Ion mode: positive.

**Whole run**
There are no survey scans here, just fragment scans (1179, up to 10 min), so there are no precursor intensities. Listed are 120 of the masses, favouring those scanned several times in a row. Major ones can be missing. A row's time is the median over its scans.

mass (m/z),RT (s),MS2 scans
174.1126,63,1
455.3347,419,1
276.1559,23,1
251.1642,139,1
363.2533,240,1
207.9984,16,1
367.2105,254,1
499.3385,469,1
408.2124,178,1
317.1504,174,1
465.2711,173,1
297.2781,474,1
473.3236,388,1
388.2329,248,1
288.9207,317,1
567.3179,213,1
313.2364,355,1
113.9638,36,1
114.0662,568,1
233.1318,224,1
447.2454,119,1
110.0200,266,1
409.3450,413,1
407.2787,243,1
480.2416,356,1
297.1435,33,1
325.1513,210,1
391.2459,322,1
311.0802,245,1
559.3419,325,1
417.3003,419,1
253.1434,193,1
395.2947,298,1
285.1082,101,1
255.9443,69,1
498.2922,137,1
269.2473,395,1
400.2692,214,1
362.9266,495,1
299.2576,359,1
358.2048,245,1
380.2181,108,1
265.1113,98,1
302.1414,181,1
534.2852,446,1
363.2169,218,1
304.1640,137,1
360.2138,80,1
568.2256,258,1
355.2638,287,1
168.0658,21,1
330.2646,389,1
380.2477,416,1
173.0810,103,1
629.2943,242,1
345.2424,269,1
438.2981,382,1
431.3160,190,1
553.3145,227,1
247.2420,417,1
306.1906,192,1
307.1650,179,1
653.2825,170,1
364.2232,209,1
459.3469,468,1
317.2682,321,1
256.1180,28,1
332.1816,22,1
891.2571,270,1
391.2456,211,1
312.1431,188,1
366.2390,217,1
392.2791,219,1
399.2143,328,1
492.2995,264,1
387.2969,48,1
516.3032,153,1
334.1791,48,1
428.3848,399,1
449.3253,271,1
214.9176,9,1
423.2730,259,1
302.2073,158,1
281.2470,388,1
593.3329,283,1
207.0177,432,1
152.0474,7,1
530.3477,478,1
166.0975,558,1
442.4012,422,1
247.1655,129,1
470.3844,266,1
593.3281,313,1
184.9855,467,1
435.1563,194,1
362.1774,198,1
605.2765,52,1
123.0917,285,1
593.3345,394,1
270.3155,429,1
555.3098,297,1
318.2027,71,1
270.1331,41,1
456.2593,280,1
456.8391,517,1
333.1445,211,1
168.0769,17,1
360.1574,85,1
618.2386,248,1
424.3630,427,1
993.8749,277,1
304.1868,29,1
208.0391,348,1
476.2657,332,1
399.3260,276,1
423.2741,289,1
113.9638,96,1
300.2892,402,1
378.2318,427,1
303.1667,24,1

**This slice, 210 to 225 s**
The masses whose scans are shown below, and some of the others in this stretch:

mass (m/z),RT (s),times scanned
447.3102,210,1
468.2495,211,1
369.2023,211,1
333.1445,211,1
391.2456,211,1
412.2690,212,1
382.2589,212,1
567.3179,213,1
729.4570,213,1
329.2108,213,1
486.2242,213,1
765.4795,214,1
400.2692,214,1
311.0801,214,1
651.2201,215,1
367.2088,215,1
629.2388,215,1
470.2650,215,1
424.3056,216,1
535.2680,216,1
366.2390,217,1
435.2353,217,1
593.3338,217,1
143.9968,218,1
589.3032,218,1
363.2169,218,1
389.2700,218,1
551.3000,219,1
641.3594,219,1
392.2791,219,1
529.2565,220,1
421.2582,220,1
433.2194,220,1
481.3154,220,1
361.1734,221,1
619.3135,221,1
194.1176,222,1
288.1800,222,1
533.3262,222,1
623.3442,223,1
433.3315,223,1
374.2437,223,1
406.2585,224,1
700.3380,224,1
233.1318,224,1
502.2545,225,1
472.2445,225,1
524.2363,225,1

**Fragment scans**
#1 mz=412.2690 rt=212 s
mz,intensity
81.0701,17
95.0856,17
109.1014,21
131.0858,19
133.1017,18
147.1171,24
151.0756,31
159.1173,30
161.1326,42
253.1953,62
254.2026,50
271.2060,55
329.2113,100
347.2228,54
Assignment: Best ion formula, uncertain: C22H38NO6+.
Annotated peaks: 81.0701 C6H9+ | 95.0856 C7H11+ | 109.1014 C8H13+ | 131.0858 C10H11+ | 133.1017 C10H13+ | 147.1171 C11H15+ | 151.0756 C9H11O2+ | 159.1173 C12H15+ | 161.1326 C12H17+ | 253.1953 C19H25+ | 254.2026 C19H26+• | 271.2060 C19H27O+ | 329.2113 C21H29O3+ | 347.2228 C21H31O4+

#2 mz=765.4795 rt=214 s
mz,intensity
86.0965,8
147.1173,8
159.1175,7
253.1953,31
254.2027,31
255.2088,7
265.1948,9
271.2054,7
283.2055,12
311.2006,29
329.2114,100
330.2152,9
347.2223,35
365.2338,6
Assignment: Best ion formula, uncertain: C42H69O12+. Class: Steroids and steroid derivatives.
Annotated peaks: 147.1173 C11H15+ | 159.1175 C12H15+ | 253.1953 C19H25+ | 254.2027 C19H26+• | 265.1948 C20H25+ | 271.2054 C19H27O+ | 283.2055 C20H27O+ | 311.2006 C21H27O2+ | 329.2114 C21H29O3+ | 347.2223 C21H31O4+ | 365.2338 C21H33O5+

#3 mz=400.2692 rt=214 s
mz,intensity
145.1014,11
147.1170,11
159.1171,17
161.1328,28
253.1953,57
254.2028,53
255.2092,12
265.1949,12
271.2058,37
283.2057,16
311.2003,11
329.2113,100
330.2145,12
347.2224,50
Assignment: Tentatively CC12CCC(O)CC1CCC1C2C(O)CC2(C)C1CCC2(O)C(O)C(=O)O or a related isomer (C21H34O6, [M+NH4]+). Class: Steroids and steroid derivatives.
Possible structures for C21H34O6 [M+NH4]+ (probability): 0.25 CC12CCC(O)CC1CCC1C2C(O)CC2(C)C1CCC2(O)C(O)C(=O)O | 0.75 other
Annotated peaks: 145.1014 C11H13+ | 147.1170 C11H15+ | 159.1171 C12H15+ | 161.1328 C12H17+ | 253.1953 C19H25+ | 254.2028 C19H26+• | 265.1949 C20H25+ | 271.2058 C19H27O+ | 283.2057 C20H27O+ | 311.2003 C21H27O2+ | 329.2113 C21H29O3+ | 347.2224 C21H31O4+ (loss of 2 H2O + NH3)

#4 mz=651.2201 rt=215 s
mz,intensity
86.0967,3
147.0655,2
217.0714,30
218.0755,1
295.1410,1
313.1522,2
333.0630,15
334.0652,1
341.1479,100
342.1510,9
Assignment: Best ion formula, uncertain: C36H36NaO10+. This ion alone may not settle the call.

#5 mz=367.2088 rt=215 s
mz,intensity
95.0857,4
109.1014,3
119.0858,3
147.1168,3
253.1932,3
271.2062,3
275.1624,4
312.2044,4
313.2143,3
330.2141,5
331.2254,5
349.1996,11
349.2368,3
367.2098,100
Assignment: Best ion formula, uncertain: C18H32NaO6+.
Possible structures for C18H32O6 [M+Na]+ (probability): 0.14 FA 18:2+4O, CCC(O)C1CC(O)C(C=CC(O)CCCCCCCC(=O)O)O1 | 0.86 other
Annotated peaks: 95.0857 C7H11+ | 109.1014 C8H13+ | 119.0858 C9H11+ | 147.1168 C11H15+ | 275.1624 C15H24NaO3+ (loss of C3H8O3) | 349.1996 C18H30NaO5+ (loss of H2O) | 367.2098 precursor

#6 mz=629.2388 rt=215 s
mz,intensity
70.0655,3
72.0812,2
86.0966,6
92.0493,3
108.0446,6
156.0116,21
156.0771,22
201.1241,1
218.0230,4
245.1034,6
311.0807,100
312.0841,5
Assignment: Best ion formula, uncertain: C36H37O10+. This ion alone may not settle the call. Much of the strong signal is not assigned to this ion.

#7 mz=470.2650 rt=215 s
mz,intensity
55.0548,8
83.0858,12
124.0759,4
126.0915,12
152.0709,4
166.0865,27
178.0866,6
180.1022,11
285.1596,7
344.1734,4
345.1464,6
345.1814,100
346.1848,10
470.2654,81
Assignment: Best ion formula, uncertain: C26H36N3O5+. Possibly formed in the source.
Annotated peaks: 55.0548 C4H7+ | 83.0858 C6H11+ | 124.0759 C7H10NO+ | 126.0915 C7H12NO+ | 152.0709 C8H10NO2+ | 166.0865 C9H12NO2+ | 178.0866 C10H12NO2+ | 180.1022 C10H14NO2+ | 285.1596 C17H21N2O2+ | 345.1464 C18H21N2O5+ | 345.1814 C19H25N2O4+ | 470.2654 precursor

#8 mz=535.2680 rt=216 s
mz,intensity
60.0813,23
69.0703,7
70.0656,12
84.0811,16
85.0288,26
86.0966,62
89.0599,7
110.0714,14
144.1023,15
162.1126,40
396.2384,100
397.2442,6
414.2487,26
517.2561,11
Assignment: Mass differences fit H2O to 517.2561. Small ions: 144.1023 C7H14NO2+, 110.0714 C5H8N3+, 89.0599 C4H9O2+, 86.0966 C5H12N+, 85.0288 C4H5O2+, 84.0811 C5H10N+, 70.0656 C4H8N+, 69.0703 C5H9+, 60.0813 C3H10N+. Possible markers: 85.0288 (the acylcarnitine marker), 84.0811 (lysine or pipecolate immonium).

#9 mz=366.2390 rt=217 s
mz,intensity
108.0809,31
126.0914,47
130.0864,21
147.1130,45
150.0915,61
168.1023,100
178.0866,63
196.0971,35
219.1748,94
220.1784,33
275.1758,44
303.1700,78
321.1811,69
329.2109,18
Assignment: Mass differences fit C2H7N to 321.1811, C3H9NO2 to 275.1758. Ranked ion formulas (unconfirmed): C19H32N3O4+ 0.67. The first would be C19H31N3O4 as [M+H]+. If C19H32N3O4+: assigned product ions: 321.1811 C17H25N2O4+, 303.1700 C17H23N2O3+, 275.1758 C16H23N2O2+, 219.1748 C15H23O+, 196.0971 C10H14NO3+, 178.0866 C10H12NO2+, 168.1023 C9H14NO2+, 150.0915 C9H12NO+, 147.1130 C6H15N2O2+, 130.0864 C6H12NO2+, 126.0914 C7H12NO+, 108.0809 C7H10N+.

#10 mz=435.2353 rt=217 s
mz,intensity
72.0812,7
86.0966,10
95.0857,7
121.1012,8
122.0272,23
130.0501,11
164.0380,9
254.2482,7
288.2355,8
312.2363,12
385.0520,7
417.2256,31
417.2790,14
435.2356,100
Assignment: Mass differences fit H2O to 417.2256. Small ions: 130.0501 C5H8NO3+, 121.1012 C9H13+, 95.0857 C7H11+, 86.0966 C5H12N+, 72.0812 C4H10N+. Possible markers: 86.0966 (leucine or isoleucine immonium).

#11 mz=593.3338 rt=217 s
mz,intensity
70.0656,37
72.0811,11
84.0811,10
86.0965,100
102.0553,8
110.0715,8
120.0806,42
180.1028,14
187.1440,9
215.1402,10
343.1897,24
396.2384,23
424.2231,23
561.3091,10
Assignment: Best ion formula, uncertain: C33H45N4O6+. Class: Tetrapyrroles and derivatives. This scan alone may not settle the call.
Possible structures for C33H44N4O6 [M+H]+ (probability): 0.11 CCC1=C(C)C(Cc2[nH]c(C=C3N=C(CC4NC(=O)C(C)C4CC)C(C)=C3CCC(=O)O)c(CCC(=O)O)c2C)NC1=O (in silico) | 0.89 other
Annotated peaks: 70.0656 C4H8N+ | 72.0811 C4H10N+ | 84.0811 C5H10N+ | 86.0965 C5H12N+ | 102.0553 C4H8NO2+ | 110.0715 C5H8N3+ | 120.0806 C8H10N+ | 180.1028 C10H14NO2+ | 187.1440 C9H19N2O2+ | 215.1402 C10H19N2O3+ | 343.1897 C21H27O4+ | 396.2384 C21H34NO6+ | 424.2231 C24H30N3O4+ | 561.3091 C32H41N4O5+ (loss of CH4O)

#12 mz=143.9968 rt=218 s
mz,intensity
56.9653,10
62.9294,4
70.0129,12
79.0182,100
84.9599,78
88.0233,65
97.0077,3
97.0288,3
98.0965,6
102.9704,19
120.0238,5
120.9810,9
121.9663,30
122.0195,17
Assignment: Likely inorganic or metal-containing ion. This scan alone may not settle the call.

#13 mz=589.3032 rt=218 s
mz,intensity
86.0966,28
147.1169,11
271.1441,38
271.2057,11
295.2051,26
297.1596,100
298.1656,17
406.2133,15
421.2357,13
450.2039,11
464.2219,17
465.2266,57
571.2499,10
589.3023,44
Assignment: Best ion formula, uncertain: C33H41N4O6+.
Possible structures for C33H40N4O6 [M+H]+ (probability): 0.14 C=CC1=C(C)C(CC2=NC(=Cc3[nH]c(CC4NC(=O)C(C)=C4CC)c(C)c3CCC(=O)O)C(CCC(=O)O)=C2C)NC1=O | 0.86 other
Annotated peaks: 86.0966 C5H12N+ | 147.1169 C11H15+ | 271.1441 C16H19N2O2+ | 271.2057 C19H27O+ | 295.2051 C21H27O+ | 297.1596 C18H21N2O2+ | 406.2133 C24H28N3O3+ | 450.2039 C25H28N3O5+ | 464.2219 C31H30NO3+ | 465.2266 C28H33O6+ | 589.3023 precursor

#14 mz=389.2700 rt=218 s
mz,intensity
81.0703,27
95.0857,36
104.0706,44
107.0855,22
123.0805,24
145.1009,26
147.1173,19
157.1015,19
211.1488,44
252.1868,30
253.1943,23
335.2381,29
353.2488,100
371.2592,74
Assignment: Mass differences fit H2O to 371.2592, 2 H2O to 353.2488, 3 H2O to 335.2381. Small ions: 157.1015 C12H13+, 147.1173 C11H15+, 145.1009 C11H13+, 107.0855 C8H11+, 104.0706 C4H10NO2+, 95.0857 C7H11+, 81.0703 C6H9+.

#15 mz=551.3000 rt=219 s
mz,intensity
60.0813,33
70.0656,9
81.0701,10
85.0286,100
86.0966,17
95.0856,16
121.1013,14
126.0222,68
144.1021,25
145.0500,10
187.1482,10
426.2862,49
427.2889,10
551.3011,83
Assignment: Small ions: 144.1021 C7H14NO2+, 121.1013 C9H13+, 95.0856 C7H11+, 86.0966 C5H12N+, 85.0286 C4H5O2+, 81.0701 C6H9+, 70.0656 C4H8N+, 60.0813 C3H10N+. Possible markers: 86.0966 (leucine or isoleucine immonium), 85.0286 (the acylcarnitine marker). Ranked ion formulas (unconfirmed): C25H47N2O9S+ 0.09.

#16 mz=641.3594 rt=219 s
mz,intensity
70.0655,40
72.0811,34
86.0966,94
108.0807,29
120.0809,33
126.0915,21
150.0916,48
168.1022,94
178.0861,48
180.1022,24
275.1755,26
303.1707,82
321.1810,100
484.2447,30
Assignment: The ion at 321.1810 would be the monomer if this is a proton-bound dimer. Small ions: 150.0916 C9H12NO+, 126.0915 C7H12NO+, 120.0809 C8H10N+, 108.0807 C7H10N+, 86.0966 C5H12N+, 72.0811 C4H10N+, 70.0655 C4H8N+. Possible markers: 120.0809 (phenylalanine immonium), 86.0966 (leucine or isoleucine immonium), 70.0655 (proline immonium). Ranked ion formulas (unconfirmed): C39H49N2O6+ 0.09.

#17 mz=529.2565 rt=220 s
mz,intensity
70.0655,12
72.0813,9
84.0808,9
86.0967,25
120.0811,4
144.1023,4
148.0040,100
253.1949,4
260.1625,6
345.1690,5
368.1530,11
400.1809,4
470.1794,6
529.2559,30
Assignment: Best ion formula, uncertain: C23H42N2NaO8S+. This ion alone may not settle the call.
Annotated peaks: 70.0655 C4H8N+ | 72.0813 C4H10N+ | 84.0808 C5H10N+ | 86.0967 C5H12N+ | 120.0811 C8H10N+ | 253.1949 C19H25+ | 260.1625 C14H23NNaO2+ | 529.2559 precursor

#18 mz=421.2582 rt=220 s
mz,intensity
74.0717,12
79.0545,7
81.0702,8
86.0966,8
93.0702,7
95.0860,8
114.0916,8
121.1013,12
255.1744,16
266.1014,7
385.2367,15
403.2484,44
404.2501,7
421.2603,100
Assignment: Mass differences fit H2O to 403.2484, 2 H2O to 385.2367. Small ions: 121.1013 C9H13+, 114.0916 C6H12NO+, 95.0860 C7H11+, 93.0702 C7H9+, 86.0966 C5H12N+, 81.0702 C6H9+, 79.0545 C6H7+, 74.0717 C2H8N3+. Possible markers: 86.0966 (leucine or isoleucine immonium).

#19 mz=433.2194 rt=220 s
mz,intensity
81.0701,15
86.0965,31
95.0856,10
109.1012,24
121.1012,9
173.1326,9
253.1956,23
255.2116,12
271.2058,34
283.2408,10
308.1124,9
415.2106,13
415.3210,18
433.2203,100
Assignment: Mass differences fit H2O to 415.2106. Small ions: 173.1326 C13H17+, 121.1012 C9H13+, 109.1012 C8H13+, 95.0856 C7H11+, 86.0965 C5H12N+, 81.0701 C6H9+. Possible markers: 86.0965 (leucine or isoleucine immonium). Ranked ion formulas (unconfirmed): C20H37N2O4S2+ 0.10.

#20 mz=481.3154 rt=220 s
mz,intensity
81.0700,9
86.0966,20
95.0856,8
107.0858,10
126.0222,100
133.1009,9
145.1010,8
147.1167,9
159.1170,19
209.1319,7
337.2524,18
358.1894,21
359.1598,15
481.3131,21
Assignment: Small ions: 159.1170 C12H15+, 147.1167 C11H15+, 145.1010 C11H13+, 133.1009 C10H13+, 107.0858 C8H11+, 95.0856 C7H11+, 86.0966 C5H12N+, 81.0700 C6H9+. Possible markers: 86.0966 (leucine or isoleucine immonium).

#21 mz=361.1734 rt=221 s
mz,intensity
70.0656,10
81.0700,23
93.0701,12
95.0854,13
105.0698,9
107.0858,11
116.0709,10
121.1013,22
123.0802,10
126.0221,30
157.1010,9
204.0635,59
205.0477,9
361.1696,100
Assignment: Small ions: 157.1010 C12H13+, 121.1013 C9H13+, 116.0709 C5H10NO2+, 107.0858 C8H11+, 105.0698 C8H9+, 95.0854 C7H11+, 93.0701 C7H9+, 81.0700 C6H9+, 70.0656 C4H8N+. Possible markers: 70.0656 (proline immonium).

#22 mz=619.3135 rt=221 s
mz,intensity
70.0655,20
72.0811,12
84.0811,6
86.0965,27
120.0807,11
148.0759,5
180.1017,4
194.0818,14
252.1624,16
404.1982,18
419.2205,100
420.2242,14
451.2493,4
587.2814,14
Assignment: Best ion formula, uncertain: C34H43N4O7+.
Annotated peaks: 70.0655 C4H8N+ | 72.0811 C4H10N+ | 84.0811 C5H10N+ | 86.0965 C5H12N+ | 120.0807 C8H10N+ | 148.0759 C9H10NO+ | 180.1017 C10H14NO2+ | 194.0818 C10H12NO3+ | 252.1624 C17H20N2+• | 404.1982 C24H26N3O3+

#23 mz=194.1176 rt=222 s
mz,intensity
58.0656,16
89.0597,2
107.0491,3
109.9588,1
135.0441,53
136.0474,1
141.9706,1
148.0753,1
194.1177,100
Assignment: [M]+ of C11H16NO2; best candidate, uncertain: (4-carboxyphenyl)methyl-trimethylazanium, C[N+](C)(C)Cc1ccc(C(=O)O)cc1.
Possible structures for C11H16NO2 [M]+ (probability): 0.58 (4-carboxyphenyl)methyl-trimethylazanium, C[N+](C)(C)Cc1ccc(C(=O)O)cc1 | 0.06 (3-carboxyphenyl)methyl-trimethylazanium, C[N+](C)(C)Cc1cccc(C(=O)O)c1 | 0.36 other
Annotated peaks: 58.0656 C3H8N+ | 107.0491 C7H7O+ (loss of C4H9NO) | 135.0441 C8H7O2+ (loss of C3H9N) | 194.1177 precursor

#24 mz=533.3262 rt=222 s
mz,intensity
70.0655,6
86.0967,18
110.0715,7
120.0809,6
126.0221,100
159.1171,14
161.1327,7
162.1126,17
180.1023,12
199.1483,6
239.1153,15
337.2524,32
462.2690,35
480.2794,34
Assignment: Tentatively taurohyocholic acid, CC(CCC(=O)NCCS(=O)(=O)O)C1CCC2C3C(O)C(O)C4CC(O)CCC4(C)C3CCC12C or a related isomer (C26H45NO7S, [M+NH4]+). Class: Steroids and steroid derivatives.
Possible structures for C26H45NO7S [M+NH4]+ (probability): 0.18 taurohyocholic acid, CC(CCC(=O)NCCS(=O)(=O)O)C1CCC2C3C(O)C(O)C4CC(O)CCC4(C)C3CCC12C | 0.09 CC(CCC(=O)NCCS(=O)(=O)O)C1CCC2C3(O)CCC4CC(O)CCC4(C)C3CC(O)C12C | 0.73 other
Annotated peaks: 70.0655 C4H8N+ | 86.0967 C5H12N+ | 120.0809 C8H10N+ | 126.0221 C2H8NO3S+ | 159.1171 C12H15+ | 161.1327 C12H17+ | 162.1126 C7H16NO3+ | 180.1023 C10H14NO2+ | 199.1483 C15H19+ | 239.1153 C12H17NO4+• | 462.2690 C26H40NO4S+ | 480.2794 C26H42NO5S+ (loss of 2 H2O + NH3)

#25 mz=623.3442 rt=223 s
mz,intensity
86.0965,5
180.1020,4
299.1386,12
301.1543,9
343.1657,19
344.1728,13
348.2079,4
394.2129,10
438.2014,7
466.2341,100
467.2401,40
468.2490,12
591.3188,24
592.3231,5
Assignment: Best ion formula, uncertain: C34H47N4O7+.
Annotated peaks: 86.0965 C5H12N+ | 299.1386 C17H19N2O3+ | 301.1543 C17H21N2O3+ | 343.1657 C19H23N2O4+ | 344.1728 C19H24N2O4+• | 394.2129 C23H28N3O3+ | 438.2014 C24H28N3O5+ | 466.2341 C26H32N3O5+ | 468.2490 C26H34N3O5+ | 591.3188 C33H43N4O6+ (loss of CH4O)

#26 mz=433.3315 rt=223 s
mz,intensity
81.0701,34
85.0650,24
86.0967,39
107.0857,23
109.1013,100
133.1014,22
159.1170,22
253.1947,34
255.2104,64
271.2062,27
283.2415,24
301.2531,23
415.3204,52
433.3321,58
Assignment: Mass differences fit H2O to 415.3204. Small ions: 159.1170 C12H15+, 133.1014 C10H13+, 109.1013 C8H13+, 107.0857 C8H11+, 86.0967 C5H12N+, 85.0650 C5H9O+, 81.0701 C6H9+. Possible markers: 86.0967 (leucine or isoleucine immonium).

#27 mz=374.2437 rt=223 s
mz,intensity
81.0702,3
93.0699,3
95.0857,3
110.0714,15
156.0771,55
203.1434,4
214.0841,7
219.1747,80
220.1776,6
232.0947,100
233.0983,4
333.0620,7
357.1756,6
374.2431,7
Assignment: Likely formula C21H31N3O3 ([M+H]+, ion C21H32N3O3+). Class: Carboxylic acids and derivatives. This scan alone may not settle the call.
Possible structures for C21H31N3O3 [M+H]+ (probability): 0.18 CC(C)(C)c1cc(CNC(Cc2cnc[nH]2)C(=O)O)cc(C(C)(C)C)c1O (in silico) | 0.82 other
Annotated peaks: 110.0714 C5H8N3+ | 156.0771 C6H10N3O2+ | 203.1434 C14H19O+ | 219.1747 C15H23O+ | 374.2431 precursor

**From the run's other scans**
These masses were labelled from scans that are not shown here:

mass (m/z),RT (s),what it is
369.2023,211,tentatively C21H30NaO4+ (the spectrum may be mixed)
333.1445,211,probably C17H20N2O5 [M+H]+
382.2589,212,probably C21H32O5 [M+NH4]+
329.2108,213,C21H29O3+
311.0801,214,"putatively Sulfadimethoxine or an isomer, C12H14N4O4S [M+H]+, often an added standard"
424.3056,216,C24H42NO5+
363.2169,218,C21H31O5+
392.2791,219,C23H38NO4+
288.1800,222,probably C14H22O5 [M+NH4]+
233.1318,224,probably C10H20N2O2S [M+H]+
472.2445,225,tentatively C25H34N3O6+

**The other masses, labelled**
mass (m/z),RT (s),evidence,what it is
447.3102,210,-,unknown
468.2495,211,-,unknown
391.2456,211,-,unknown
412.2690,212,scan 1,tentatively C22H38NO6+
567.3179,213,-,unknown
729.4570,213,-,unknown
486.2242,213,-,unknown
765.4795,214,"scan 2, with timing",probably [2M+H]+ of the molecule that gives 400.2692 (C21H34O6)
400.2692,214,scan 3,"tentatively CC12CCC(O)CC1CCC1C2C(O)CC2(C)C1CCC2(O)C(O)C(=O)O or an isomer, C21H34O6 [M+NH4]+"
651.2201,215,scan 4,tentatively C36H36NaO10+
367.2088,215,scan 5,tentatively C18H32NaO6+
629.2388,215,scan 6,tentatively C36H37O10+ (the spectrum may be mixed)
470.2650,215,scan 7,tentatively C26H36N3O5+
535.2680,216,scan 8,unknown
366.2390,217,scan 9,unknown
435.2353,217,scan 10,unknown
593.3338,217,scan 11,tentatively C33H45N4O6+
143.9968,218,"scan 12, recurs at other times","probably an inorganic or metal-containing ion (perhaps background, or a peak's tail)"
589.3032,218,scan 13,tentatively C33H41N4O6+
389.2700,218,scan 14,unknown
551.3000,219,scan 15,unknown
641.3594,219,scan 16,unknown
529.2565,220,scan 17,tentatively C23H42N2NaO8S+
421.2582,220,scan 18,unknown
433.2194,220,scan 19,unknown
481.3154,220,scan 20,unknown
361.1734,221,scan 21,unknown
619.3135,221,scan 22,tentatively C34H43N4O7+
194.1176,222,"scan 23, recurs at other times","tentatively (4-carboxyphenyl)methyl-trimethylazanium, C11H16NO2 [M]+, usually a lab contaminant (perhaps background, or a peak's tail)"
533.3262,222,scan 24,"tentatively taurohyocholic acid or an isomer, C26H45NO7S [M+NH4]+"
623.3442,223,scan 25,tentatively C34H47N4O7+
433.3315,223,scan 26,unknown
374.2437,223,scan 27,probably C21H31N3O3 [M+H]+
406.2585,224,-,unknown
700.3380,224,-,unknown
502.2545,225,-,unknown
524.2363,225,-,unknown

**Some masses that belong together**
- At 214 s, 2 masses probably come from one molecule, tentatively CC12CCC(O)CC1CCC1C2C(O)CC2(C)C1CCC2(O)C(O)C(=O)O or an isomer (C21H34O6): 400.2692 [M+NH4]+ and 765.4795 [2M+H]+.